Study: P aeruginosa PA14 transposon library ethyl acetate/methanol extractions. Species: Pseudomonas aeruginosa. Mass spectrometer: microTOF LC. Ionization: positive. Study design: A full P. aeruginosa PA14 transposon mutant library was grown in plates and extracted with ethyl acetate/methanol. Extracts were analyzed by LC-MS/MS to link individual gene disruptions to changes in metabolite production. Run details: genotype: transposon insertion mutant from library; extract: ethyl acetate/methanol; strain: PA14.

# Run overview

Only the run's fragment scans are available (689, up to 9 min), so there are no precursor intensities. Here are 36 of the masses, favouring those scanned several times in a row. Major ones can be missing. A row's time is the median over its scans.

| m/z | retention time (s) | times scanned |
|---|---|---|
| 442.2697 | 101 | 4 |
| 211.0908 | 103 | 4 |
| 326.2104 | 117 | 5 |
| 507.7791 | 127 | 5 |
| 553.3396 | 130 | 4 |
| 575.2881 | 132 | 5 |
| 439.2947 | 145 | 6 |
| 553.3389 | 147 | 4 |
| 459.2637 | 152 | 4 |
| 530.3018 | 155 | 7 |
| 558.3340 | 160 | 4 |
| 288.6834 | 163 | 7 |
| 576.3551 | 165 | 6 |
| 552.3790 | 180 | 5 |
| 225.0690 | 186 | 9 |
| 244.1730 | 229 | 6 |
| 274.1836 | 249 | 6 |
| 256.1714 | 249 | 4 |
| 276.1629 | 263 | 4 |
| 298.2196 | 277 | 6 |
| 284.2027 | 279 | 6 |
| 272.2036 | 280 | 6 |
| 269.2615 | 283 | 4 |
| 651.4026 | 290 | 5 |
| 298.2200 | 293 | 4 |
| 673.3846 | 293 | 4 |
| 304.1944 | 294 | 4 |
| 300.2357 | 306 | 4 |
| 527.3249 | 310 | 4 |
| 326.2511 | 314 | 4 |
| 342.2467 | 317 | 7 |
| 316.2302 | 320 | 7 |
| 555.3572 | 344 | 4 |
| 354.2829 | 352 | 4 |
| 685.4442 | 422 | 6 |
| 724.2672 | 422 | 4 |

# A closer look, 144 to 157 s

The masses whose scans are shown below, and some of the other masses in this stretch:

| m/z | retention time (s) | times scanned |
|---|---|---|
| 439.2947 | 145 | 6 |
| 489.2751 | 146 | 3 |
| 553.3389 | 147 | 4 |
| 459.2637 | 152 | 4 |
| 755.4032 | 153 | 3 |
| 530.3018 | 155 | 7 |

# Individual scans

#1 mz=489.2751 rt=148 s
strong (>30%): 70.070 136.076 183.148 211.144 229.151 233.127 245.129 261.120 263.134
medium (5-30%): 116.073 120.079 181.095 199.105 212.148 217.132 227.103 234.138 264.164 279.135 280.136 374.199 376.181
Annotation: Tentatively CC(C)CC(N)C(=O)N1CCCC1C(=O)NC(Cc1ccc(O)cc1)C(=O)N1CCCC1C(=O)O or a related isomer (C25H36N4O6, [M+H]+). Estimated probability 0.52. Likely class: Polypeptides. This scan alone may not settle the call.
Structure candidates for C25H36N4O6 [M+H]+, most likely first: CC(C)CC(N)C(=O)N1CCCC1C(=O)NC(Cc1ccc(O)cc1)C(=O)N1CCCC1C(=O)O: 30%; CCC(C)C(N)C(=O)N1CCCC1C(=O)NC(Cc1ccc(O)cc1)C(=O)N1CCCC1C(=O)O (in silico): 5%; other: 65%

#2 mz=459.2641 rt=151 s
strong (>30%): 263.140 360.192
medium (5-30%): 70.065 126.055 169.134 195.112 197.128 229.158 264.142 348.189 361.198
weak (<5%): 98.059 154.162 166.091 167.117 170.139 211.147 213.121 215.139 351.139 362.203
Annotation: Best ion formula, uncertain: C24H35N4O5+. This scan alone may not settle the call. Estimated probability 0.73.
Structure candidates for C24H34N4O5 [M+H]+, most likely first: CC(C)C(N)C(=O)N1CCCC1C(=O)N1CCCC1C(=O)NC(Cc1ccccc1)C(=O)O (in silico): 7%; CC(C)C(NC(=O)C1CCCN1)C(=O)N1CCCC1C(=O)NC(Cc1ccccc1)C(=O)O (in silico): 3%; other: 90%

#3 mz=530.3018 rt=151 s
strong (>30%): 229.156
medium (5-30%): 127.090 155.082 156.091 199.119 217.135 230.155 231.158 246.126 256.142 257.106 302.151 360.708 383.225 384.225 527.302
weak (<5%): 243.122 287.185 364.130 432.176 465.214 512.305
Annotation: Tentatively CCC(C)C(NC(=O)C1CCCN1C(=O)CNC(=O)C1CCCN1C(=O)C(N)Cc1ccccc1)C(=O)O or a related isomer (C27H39N5O6, [M+H]+). Estimated probability 0.52. Likely class: Polypeptides. This scan alone may not settle the call.
Structure candidates for C27H39N5O6 [M+H]+, most likely first: CCC(C)C(NC(=O)C1CCCN1C(=O)CNC(=O)C1CCCN1C(=O)C(N)Cc1ccccc1)C(=O)O: 33%; CC(C)CC(NC(=O)C1CCCN1C(=O)CNC(=O)C1CCCN1C(=O)C(N)Cc1ccccc1)C(=O)O (in silico): 7%; CCC(C)C(NC(=O)C1CCCN1C(=O)C(Cc1ccccc1)NC(=O)C1CCCN1C(=O)CN)C(=O)O: 3%; other: 57%

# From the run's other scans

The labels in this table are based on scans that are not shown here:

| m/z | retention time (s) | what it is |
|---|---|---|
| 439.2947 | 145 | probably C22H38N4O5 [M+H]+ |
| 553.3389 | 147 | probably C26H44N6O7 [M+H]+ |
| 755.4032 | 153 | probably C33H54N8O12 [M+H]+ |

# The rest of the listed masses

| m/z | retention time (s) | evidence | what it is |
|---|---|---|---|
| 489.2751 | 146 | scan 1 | tentatively CC(C)CC(N)C(=O)N1CCCC1C(=O)NC(Cc1ccc(O)cc1)C(=O)N1CCCC1C(=O)O or an isomer, C25H36N4O6 [M+H]+ |
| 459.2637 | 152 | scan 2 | tentatively C24H35N4O5+ |
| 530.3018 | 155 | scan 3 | tentatively CCC(C)C(NC(=O)C1CCCN1C(=O)CNC(=O)C1CCCN1C(=O)C(N)Cc1ccccc1)C(=O)O or an isomer, C27H39N5O6 [M+H]+ |